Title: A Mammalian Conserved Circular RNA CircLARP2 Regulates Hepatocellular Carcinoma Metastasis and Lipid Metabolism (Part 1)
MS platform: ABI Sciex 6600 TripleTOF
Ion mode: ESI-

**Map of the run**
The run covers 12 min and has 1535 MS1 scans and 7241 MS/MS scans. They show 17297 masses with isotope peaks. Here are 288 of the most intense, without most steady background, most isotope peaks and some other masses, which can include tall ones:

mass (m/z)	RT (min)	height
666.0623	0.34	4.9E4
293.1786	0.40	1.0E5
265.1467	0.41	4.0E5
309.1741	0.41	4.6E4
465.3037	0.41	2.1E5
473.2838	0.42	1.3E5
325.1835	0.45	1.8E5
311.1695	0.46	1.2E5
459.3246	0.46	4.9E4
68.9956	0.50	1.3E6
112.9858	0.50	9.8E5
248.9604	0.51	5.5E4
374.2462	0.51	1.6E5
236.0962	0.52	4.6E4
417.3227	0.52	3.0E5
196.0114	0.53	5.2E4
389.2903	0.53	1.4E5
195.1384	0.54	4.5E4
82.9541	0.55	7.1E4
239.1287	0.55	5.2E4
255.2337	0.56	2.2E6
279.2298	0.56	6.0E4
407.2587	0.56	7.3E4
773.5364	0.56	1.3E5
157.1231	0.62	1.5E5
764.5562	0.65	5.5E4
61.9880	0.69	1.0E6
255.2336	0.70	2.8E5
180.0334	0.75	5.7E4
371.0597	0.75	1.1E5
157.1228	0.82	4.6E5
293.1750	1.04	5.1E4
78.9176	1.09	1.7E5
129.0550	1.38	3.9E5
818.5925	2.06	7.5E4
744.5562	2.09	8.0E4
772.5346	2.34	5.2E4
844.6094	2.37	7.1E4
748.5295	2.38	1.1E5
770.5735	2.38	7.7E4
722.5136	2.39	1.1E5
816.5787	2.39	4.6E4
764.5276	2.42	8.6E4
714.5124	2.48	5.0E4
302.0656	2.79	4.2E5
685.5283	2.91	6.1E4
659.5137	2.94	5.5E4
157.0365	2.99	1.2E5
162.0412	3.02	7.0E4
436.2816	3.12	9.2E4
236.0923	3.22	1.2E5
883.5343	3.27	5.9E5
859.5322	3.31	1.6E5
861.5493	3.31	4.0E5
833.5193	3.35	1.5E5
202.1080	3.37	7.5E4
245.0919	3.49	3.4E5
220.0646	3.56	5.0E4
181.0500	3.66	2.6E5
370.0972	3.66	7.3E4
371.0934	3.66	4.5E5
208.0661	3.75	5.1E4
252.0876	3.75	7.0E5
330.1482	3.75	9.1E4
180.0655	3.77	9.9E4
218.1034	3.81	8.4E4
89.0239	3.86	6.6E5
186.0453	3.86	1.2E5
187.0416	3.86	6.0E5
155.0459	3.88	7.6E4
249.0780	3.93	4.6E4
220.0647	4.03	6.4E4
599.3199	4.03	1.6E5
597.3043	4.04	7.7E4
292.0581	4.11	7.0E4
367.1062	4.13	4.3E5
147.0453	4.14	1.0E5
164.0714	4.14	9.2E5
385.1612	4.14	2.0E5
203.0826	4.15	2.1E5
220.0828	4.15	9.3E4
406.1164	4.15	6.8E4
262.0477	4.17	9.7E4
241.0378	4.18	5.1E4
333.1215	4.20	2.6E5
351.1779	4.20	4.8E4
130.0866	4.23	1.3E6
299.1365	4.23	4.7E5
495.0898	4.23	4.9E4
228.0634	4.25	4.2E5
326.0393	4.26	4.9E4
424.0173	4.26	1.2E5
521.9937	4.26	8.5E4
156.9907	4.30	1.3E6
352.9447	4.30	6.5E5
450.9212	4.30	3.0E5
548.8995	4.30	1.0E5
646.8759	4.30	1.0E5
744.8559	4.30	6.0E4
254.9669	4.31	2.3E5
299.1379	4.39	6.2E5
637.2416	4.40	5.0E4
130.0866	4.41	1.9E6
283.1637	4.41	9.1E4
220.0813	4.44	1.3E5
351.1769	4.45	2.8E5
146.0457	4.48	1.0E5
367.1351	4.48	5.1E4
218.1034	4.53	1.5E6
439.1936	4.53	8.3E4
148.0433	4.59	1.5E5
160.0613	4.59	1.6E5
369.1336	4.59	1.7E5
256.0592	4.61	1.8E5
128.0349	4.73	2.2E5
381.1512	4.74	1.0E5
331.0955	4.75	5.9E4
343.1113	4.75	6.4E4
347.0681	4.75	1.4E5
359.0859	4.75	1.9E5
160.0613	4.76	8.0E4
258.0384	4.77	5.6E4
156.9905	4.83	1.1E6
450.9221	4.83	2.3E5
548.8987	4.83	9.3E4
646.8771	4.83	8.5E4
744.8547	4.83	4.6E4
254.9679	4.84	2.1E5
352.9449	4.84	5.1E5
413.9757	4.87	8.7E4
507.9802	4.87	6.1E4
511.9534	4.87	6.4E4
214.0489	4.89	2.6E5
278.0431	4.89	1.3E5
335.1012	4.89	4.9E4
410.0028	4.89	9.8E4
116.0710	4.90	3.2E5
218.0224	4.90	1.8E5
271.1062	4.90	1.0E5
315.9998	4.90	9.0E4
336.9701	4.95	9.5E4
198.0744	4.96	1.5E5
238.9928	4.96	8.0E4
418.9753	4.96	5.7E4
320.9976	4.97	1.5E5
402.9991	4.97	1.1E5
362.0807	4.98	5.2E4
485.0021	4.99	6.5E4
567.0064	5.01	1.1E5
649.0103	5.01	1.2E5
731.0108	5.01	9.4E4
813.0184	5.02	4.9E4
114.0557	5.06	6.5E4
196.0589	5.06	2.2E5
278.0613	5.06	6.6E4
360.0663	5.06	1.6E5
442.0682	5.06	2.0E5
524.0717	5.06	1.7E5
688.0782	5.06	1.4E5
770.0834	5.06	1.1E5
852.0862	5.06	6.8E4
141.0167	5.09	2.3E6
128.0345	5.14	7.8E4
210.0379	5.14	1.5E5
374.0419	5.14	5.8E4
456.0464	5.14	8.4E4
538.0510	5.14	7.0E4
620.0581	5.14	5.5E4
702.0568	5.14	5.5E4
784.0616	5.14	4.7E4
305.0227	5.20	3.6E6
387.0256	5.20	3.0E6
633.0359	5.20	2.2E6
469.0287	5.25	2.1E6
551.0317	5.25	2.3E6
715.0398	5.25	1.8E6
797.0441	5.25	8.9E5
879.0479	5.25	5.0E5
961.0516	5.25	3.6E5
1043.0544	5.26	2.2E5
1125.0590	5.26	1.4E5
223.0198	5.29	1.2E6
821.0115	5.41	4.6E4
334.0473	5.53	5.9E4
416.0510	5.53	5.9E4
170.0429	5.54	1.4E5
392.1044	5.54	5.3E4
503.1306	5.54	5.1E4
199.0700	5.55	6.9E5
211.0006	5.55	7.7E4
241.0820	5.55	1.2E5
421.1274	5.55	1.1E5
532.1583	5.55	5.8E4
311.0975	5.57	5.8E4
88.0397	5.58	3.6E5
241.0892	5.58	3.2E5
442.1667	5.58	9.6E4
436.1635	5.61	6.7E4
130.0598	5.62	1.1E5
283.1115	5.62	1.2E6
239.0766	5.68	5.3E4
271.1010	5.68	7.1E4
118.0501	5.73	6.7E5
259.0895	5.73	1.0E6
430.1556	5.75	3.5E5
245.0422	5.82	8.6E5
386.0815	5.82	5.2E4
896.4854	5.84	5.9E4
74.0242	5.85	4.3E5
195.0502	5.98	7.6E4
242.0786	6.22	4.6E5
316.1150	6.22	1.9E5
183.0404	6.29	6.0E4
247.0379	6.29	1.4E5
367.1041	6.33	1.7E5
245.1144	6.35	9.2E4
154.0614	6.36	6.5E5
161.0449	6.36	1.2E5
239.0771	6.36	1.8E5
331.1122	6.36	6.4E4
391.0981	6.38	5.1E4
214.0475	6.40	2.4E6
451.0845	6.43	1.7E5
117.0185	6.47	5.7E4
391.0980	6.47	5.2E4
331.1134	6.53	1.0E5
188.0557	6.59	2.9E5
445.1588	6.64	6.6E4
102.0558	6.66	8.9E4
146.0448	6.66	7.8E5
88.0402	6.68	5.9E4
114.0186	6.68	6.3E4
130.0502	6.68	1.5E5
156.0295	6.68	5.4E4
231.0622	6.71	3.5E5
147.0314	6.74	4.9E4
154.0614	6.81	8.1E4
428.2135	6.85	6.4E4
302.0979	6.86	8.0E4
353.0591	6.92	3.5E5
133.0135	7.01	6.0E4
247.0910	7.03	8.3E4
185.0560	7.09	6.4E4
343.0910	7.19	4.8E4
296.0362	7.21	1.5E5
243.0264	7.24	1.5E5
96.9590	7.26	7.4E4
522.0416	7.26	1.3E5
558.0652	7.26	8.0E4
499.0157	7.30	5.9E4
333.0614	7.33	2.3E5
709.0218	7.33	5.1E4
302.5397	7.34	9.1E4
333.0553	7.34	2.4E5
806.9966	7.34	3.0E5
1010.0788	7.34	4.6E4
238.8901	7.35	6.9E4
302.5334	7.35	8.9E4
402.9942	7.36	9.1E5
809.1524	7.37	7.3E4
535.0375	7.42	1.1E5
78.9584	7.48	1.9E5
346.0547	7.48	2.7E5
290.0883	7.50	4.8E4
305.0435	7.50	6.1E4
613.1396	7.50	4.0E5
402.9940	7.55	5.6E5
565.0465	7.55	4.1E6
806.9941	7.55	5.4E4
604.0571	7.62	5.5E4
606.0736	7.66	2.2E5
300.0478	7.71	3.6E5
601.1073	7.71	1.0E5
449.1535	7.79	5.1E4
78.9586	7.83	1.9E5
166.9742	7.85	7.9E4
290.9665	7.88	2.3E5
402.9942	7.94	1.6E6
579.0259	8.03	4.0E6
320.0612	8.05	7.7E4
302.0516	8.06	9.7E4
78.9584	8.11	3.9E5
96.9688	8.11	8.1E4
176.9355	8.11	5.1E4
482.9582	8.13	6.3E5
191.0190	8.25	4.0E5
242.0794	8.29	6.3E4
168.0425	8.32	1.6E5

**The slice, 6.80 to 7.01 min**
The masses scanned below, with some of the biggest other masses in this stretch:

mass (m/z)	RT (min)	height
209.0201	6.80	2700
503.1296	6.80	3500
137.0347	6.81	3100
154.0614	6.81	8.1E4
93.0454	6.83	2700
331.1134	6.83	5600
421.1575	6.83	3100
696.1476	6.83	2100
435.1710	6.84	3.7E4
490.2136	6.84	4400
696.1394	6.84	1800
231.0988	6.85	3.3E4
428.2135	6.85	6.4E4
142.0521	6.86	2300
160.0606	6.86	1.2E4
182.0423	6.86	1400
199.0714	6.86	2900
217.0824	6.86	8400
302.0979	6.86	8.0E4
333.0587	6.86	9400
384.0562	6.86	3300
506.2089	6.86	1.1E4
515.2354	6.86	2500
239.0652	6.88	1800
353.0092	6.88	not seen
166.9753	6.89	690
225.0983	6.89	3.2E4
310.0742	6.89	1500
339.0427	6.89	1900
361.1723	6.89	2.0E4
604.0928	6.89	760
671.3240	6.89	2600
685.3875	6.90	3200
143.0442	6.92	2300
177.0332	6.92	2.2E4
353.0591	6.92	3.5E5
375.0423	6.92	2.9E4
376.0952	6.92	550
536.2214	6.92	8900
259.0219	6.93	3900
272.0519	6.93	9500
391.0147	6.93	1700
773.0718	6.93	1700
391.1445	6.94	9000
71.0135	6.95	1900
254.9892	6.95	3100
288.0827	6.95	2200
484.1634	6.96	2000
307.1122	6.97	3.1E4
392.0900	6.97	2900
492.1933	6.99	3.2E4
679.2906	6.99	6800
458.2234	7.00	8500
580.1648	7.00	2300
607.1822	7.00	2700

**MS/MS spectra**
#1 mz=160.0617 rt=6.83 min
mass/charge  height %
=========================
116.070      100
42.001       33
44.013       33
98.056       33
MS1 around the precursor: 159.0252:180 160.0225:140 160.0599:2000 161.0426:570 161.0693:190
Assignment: C6H10NO4-; most likely C6H11NO4 as [M-H]-. No structure assigned.

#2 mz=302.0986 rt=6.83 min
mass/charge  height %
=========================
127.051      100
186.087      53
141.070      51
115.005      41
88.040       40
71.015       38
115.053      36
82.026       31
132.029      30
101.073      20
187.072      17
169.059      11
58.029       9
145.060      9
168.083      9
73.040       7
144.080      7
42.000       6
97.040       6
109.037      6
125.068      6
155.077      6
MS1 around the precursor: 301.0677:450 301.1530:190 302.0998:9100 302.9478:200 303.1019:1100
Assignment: C11H16N3O7-; most likely C11H17N3O7 as [M-H]-. No structure assigned. Likely class: Carboxylic acids and derivatives.
Ranked candidates for C11H17N3O7 [M-H]-:
CC(=O)NC(CCC(N)=O)C(=O)NC(CC(=O)O)C(=O)O (in silico) 21%
something else 79%
Annotated peaks:
187.072: C7H11N2O4-
186.087: C7H12N3O3-
132.029: C4H6NO4-
127.051: C5H7N2O2-
101.073: C4H9N2O-
97.040: C4H5N2O-
88.040: C3H6NO2-
73.040: C2H5N2O-
58.029: C2H4NO-

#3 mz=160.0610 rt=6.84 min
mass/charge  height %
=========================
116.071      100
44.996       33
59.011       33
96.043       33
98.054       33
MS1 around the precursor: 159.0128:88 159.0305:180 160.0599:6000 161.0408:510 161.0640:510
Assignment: C6H10NO4-; most likely C6H11NO4 as [M-H]-. No structure assigned.

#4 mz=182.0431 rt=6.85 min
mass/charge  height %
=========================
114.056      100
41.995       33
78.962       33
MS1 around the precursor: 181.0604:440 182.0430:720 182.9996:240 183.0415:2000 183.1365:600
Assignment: Appears at about the same time as scan 1, and together they fit one molecule, C6H11NO4, as [M-H]- there and [M+Na-2H]- here. So this ion is probably C6H9NNaO4-.
Annotated peaks:
114.056: C5H8NO2- loss of CHNaO2

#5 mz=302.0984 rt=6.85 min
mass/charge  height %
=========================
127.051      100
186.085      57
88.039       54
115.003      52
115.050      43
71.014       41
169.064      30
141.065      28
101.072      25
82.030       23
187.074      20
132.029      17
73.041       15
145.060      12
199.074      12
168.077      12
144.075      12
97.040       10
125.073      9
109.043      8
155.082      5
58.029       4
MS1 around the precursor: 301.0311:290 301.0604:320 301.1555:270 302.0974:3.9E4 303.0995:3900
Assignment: C11H16N3O7-; most likely C11H17N3O7 as [M-H]-. No structure assigned. Likely class: Carboxylic acids and derivatives.
Ranked candidates for C11H17N3O7 [M-H]-:
CC(=O)NC(CCC(N)=O)C(=O)NC(CC(=O)O)C(=O)O (in silico) 21%
something else 79%
Annotated peaks:
168.077: C7H10N3O2-
155.082: C7H11N2O2-
132.029: C4H6NO4-
127.051: C5H7N2O2-
125.073: C6H9N2O-
115.050: C4H7N2O2-
115.003: C4H3O4-
101.072: C4H9N2O-
97.040: C4H5N2O-
82.030: C4H4NO-
73.041: C2H5N2O-
71.014: C3H3O2-
58.029: C2H4NO-

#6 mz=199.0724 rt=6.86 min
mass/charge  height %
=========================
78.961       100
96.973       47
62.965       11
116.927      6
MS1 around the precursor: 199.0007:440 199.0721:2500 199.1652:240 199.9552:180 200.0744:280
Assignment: Best ion formula, uncertain: C8H11N2O4-. Possibly formed in the source. Some main peaks are unassigned, so the spectrum may be mixed.

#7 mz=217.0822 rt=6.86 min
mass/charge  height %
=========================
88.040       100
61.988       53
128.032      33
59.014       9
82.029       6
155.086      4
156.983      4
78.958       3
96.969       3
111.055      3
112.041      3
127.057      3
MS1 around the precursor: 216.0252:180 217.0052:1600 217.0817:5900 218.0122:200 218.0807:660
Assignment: Ion formula C8H13N2O5-; adduct and structure open. Likely class: Carboxylic acids and derivatives.
Annotated peaks:
88.040: C3H6NO2-
82.029: C4H4NO-
59.014: C2H3O2-

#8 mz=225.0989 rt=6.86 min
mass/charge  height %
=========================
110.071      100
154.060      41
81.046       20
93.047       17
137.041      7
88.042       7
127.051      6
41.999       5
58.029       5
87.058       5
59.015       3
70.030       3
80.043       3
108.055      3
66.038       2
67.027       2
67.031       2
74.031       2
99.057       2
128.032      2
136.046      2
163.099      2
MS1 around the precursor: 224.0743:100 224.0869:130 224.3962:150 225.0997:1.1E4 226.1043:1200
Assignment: Ion formula C9H13N4O3-; adduct and structure open. Likely class: Carboxylic acids and derivatives.
Annotated peaks:
127.051: C5H7N2O2- loss of C4H6N2O
110.071: C5H8N3-
93.047: C5H5N2-
88.042: C3H6NO2-
81.046: C4H5N2-
58.029: C2H4NO-
41.999: CNO-

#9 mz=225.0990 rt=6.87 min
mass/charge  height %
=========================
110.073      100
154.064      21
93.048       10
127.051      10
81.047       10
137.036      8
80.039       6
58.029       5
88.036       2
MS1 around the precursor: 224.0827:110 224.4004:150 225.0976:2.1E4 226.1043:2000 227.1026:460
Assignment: Neutral formula C9H14N4O3 ([M-H]-); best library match Carnosine, SMILES NCCC(=O)NC(Cc1c[nH]cn1)C(=O)O.
Annotated peaks:
137.036: C6H5N2O2- from *C(Cc1c[nH]cn1)C(=O)O
127.051: C5H7N2O2- loss of C4H6N2O
110.073: C5H8N3-
81.047: C4H5N2- from *Cc1c[nH]cn1
58.029: C2H4NO-

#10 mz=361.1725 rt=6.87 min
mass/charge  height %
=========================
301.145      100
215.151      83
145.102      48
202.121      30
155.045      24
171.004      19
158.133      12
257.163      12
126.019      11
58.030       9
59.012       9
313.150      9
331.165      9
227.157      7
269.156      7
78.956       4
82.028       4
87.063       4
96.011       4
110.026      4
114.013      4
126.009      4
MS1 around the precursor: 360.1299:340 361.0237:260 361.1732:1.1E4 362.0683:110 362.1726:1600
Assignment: C14H25N4O7-; most likely C14H26N4O7 as [M-H]-. No structure assigned. This scan alone may not settle the call.
Annotated peaks:
313.150: C13H21N4O5- loss of CH4O2
257.163: C11H21N4O3-
215.151: C9H19N4O2-
171.004: C5H3N2O5-
155.045: C6H7N2O3-
145.102: C11H13-
126.019: C5H4NO3-
110.026: C5H4NO2-
58.030: C2H4NO-

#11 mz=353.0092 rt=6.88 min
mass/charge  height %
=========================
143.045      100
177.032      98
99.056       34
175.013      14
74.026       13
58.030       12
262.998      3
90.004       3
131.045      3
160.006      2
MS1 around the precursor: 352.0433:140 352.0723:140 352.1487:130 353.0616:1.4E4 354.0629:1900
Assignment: By mass alone: 143.045 C5H7N2O3-, 99.056 C4H7N2O-, 74.026 C2H4NO2-, 58.030 C2H4NO-.

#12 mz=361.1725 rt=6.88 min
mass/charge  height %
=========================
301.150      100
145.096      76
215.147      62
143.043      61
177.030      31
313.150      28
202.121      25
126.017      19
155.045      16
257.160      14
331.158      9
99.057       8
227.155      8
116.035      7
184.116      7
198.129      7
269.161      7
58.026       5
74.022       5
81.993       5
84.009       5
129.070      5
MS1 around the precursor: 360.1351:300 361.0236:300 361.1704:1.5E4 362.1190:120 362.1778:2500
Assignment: Ion formula C14H25N4O7-; adduct and structure open. Likely class: Polypeptides.
Annotated peaks:
313.150: C13H21N4O5- loss of CH4O2
301.150: C12H21N4O5- loss of C2H4O2
257.160: C11H21N4O3-
177.030: C8H5N2O3-
155.045: C6H7N2O3-
129.070: C10H9-
116.035: C4H6NO3-
99.057: C4H7N2O-
84.009: C3H2NO2-
81.993: C3NO2-

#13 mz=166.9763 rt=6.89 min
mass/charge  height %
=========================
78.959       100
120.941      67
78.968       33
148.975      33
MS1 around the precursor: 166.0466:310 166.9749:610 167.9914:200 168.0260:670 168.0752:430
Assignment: Likely inorganic or metal-containing ion.

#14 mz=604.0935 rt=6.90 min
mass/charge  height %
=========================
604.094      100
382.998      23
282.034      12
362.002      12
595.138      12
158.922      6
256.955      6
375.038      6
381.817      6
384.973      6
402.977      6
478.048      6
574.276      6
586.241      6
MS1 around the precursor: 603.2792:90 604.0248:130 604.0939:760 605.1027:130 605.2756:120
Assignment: C18H28N3O16P2-; most likely C18H29N3O16P2 as [M-H]-. No structure assigned.
Ranked candidates for C18H29N3O16P2 [M-H]-:
CC(=O)NC1C(O)C(CO)OC(OP(=O)(O)OP(=O)(O)OCC2OC(n3cc(C)c(=O)[nH]c3=O)CC2O)C1O 11%
CC(=O)NC1C(OP(=O)(O)OP(=O)(O)OCC2OC(n3cc(C)c(=O)[nH]c3=O)CC2O)OC(CO)C(O)C1O 7%
CC(=O)NCC1OC(OP(=O)(O)OP(=O)(O)OCC2OC(n3cc(C)c(=O)[nH]c3=O)CC2O)C(O)C(O)C1O 6%
CC(=O)NC1C(OP(=O)(OCC2OC(n3cc(C)c(=O)[nH]c3=O)CC2O)OP(=O)(O)O)OC(CO)C(O)C1O 6%
CC(=O)NC1C(CO)OC(OP(=O)(O)OP(=O)(O)OCC2OC(n3cc(C)c(=O)[nH]c3=O)CC2O)C(O)C1O 5%
something else 65%
Annotated peaks:
604.094: precursor
384.973: C10H11O12P2-

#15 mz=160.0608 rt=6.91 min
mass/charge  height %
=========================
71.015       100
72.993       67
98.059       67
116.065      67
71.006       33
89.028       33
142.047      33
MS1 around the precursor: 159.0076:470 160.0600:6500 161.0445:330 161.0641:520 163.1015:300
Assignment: Ion formula C6H10NO4-; adduct and structure open. Some main peaks are unassigned, so the spectrum may be mixed.

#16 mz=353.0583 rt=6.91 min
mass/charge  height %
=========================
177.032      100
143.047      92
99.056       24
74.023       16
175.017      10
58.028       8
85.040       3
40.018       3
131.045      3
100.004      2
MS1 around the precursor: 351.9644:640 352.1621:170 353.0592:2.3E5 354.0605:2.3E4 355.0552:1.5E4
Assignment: Ion formula C10H17N4O6S2-; adduct and structure open. Likely class: Carboxylic acids and derivatives.
Annotated peaks:
175.017: C5H7N2O3S-
143.047: C5H7N2O3-
99.056: C4H7N2O-

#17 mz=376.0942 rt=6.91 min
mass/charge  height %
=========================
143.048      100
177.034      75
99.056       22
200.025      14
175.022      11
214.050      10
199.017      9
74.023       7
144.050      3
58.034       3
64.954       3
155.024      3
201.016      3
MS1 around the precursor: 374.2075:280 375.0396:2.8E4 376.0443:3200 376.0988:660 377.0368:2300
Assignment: By mass alone: 99.056 C4H7N2O-, 74.023 C2H4NO2-.

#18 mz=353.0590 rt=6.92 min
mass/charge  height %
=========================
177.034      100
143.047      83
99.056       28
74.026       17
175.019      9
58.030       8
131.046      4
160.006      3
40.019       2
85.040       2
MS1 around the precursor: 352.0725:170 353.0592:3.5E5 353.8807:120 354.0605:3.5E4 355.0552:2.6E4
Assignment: Tentatively Cys-Gly disulfide, NC(CSSCC(N)C(=O)NCC(=O)O)C(=O)NCC(=O)O or a related isomer (C10H18N4O6S2, [M-H]-). Likely class: Carboxylic acids and derivatives.
Annotated peaks:
177.034: C5H9N2O3S-
175.019: C5H7N2O3S-
143.047: C5H7N2O3-
99.056: C4H7N2O-
74.026: C2H4NO2-
58.030: C2H4NO-

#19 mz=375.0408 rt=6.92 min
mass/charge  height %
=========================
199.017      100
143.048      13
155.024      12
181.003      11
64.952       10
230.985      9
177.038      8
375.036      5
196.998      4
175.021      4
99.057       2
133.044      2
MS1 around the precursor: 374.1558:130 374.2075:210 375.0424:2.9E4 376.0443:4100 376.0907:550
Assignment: Elutes with scan 18, and the two masses fit one molecule, C10H18N4O6S2, as [M-H]- there and [M+Na-2H]- here. Tentatively Cys-Gly disulfide, NC(CSSCC(N)C(=O)NCC(=O)O)C(=O)NCC(=O)O or a related isomer (C10H18N4O6S2, [M+Na-2H]-). This ion alone may not settle the call.
Annotated peaks:
143.048: C8H8NaO-
64.952: HS2-

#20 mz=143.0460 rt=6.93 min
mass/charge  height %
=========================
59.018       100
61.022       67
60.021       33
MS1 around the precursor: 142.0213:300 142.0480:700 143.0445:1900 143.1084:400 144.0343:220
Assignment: Best ion formula, uncertain: C5H7N2O3-. Some main peaks are unassigned, so the spectrum may be mixed.

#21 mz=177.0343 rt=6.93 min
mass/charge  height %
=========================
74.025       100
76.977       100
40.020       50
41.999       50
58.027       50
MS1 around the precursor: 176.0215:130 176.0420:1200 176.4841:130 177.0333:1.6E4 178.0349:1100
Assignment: Elutes with scan 18, which has this ion among its fragments, so it may be a piece broken off in the ion source. Without that clue: C5H9N2O3S-; most likely C5H10N2O3S as [M-H]-. No structure assigned. Likely class: Carboxylic acids and derivatives.
Ranked candidates for C5H10N2O3S [M-H]-:
Cys-gly, NC(CS)C(=O)NCC(=O)O 41%
something else 59%
Annotated peaks:
74.025: C2H4NO2-
41.999: CNO-
40.020: C2H2N-

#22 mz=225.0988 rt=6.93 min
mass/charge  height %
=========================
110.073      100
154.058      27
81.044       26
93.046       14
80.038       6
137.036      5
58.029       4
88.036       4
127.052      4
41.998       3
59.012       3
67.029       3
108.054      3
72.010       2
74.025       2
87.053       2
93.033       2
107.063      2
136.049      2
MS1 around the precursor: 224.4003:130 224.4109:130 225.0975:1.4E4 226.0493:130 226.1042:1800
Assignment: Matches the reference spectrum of Carnosine. Formula C9H14N4O3, ion [M-H]-, structure NCCC(=O)NC(Cc1c[nH]cn1)C(=O)O. Class: Organic acids and derivatives > Peptidomimetics.
Annotated peaks:
137.036: C6H5N2O2- from *C(Cc1c[nH]cn1)C(=O)O
110.073: C5H8N3-
93.046: C5H5N2-
74.025: C2H4NO2- glycinate
72.010: C2H2NO2-
67.029: C3H3N2-
58.029: C2H4NO-

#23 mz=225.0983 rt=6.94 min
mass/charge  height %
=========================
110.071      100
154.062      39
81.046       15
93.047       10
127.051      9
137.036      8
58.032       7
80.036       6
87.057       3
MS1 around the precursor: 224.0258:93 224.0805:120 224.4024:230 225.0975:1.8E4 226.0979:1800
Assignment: C9H14N4O3, seen as [M-H]-. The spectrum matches Carnosine, NCCC(=O)NC(Cc1c[nH]cn1)C(=O)O (MSI level 2).
Annotated peaks:
154.062: C6H8N3O2- from *NC(Cc1c[nH]cn1)C(=O)O
137.036: C6H5N2O2- from *C(Cc1c[nH]cn1)C(=O)O
127.051: C5H7N2O2- loss of C4H6N2O
110.071: C5H8N3-
93.047: C5H5N2-
87.057: C3H7N2O-
81.046: C4H5N2- from *Cc1c[nH]cn1
80.036: CH6NO3-

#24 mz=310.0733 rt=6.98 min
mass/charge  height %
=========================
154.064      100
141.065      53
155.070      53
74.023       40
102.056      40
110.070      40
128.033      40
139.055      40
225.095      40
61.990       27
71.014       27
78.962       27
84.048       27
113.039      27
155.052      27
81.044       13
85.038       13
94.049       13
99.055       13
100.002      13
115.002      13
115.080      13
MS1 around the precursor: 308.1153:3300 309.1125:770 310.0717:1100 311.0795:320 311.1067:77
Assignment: By mass alone: 113.039 C9H5-, 102.056 C4H8NO2-, 74.023 C2H4NO2-, 71.014 C3H3O2-. Commonly read as 74.023 (glycinate), though other structures fit.

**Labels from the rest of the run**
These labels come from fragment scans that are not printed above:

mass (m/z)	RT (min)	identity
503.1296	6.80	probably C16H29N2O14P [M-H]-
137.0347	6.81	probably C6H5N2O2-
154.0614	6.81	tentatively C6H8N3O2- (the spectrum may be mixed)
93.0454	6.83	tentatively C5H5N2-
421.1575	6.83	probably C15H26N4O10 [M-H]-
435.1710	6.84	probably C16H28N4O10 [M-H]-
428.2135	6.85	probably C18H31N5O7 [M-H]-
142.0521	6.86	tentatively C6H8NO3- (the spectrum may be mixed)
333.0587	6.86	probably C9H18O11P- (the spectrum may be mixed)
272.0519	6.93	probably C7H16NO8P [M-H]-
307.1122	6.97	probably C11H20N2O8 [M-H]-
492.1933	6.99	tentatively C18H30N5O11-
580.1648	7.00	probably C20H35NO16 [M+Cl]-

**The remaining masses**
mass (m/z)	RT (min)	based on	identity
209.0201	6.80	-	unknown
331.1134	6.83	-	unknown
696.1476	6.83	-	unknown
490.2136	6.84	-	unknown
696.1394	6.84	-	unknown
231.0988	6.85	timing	probably [M+CH3COO]- of the molecule that gives 217.0824 (C7H12N2O3)
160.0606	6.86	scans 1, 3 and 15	probably C6H11NO4 [M-H]-
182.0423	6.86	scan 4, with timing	probably [M+Na-2H]- of the molecule that gives 160.0606 (C6H11NO4)
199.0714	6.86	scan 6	tentatively C8H11N2O4- (the spectrum may be mixed)
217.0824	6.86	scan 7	C8H13N2O5-, which with 231.0988 and 239.0652 fits [M+HCOO]- of C7H12N2O3
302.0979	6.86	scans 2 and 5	probably C11H17N3O7 [M-H]-
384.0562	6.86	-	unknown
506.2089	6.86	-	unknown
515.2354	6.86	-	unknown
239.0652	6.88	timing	probably [M-H+HCOONa]- of the molecule that gives 217.0824 (C7H12N2O3)
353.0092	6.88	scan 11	unknown
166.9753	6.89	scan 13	probably an inorganic or metal-containing ion
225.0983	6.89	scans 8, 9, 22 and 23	putatively Carnosine, C9H14N4O3 [M-H]-
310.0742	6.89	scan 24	unknown
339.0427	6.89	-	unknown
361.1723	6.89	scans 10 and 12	probably C14H26N4O7 [M-H]-
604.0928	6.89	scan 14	probably C18H29N3O16P2 [M-H]-
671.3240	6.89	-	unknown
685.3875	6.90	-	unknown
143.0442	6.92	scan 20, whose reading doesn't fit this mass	unknown
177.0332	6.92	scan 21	probably C5H10N2O3S [M-H]-
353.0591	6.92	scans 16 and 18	tentatively Cys-Gly disulfide or an isomer, C10H18N4O6S2 [M-H]-
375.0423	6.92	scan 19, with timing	probably [M+Na-2H]- of the molecule that gives 353.0591 (tentatively Cys-Gly disulfide or an isomer)
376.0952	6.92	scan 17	unknown
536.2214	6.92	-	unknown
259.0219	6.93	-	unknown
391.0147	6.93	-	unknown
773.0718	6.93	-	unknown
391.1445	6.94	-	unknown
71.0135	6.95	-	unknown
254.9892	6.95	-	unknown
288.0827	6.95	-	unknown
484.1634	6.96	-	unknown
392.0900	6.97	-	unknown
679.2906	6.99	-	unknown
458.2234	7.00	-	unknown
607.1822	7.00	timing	probably [M+NO3]- of the molecule that gives 580.1648 (C20H35NO16)

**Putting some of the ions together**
- At 6.86 min, 2 masses probably come from one molecule, C6H11NO4: 160.0606 [M-H]- and 182.0423 [M+Na-2H]-.
- At 6.86 min, 3 masses probably come from one molecule, C7H12N2O3: 217.0824 [M+HCOO]-, 231.0988 [M+CH3COO]- and 239.0652 [M-H+HCOONa]-.
- At 6.92 min, 2 masses probably come from one molecule, tentatively Cys-Gly disulfide or an isomer (C10H18N4O6S2): 353.0591 [M-H]- and 375.0423 [M+Na-2H]-.
- At 7.00 min, 2 masses probably come from one molecule, C20H35NO16: 580.1648 [M+Cl]- and 607.1822 [M+NO3]-.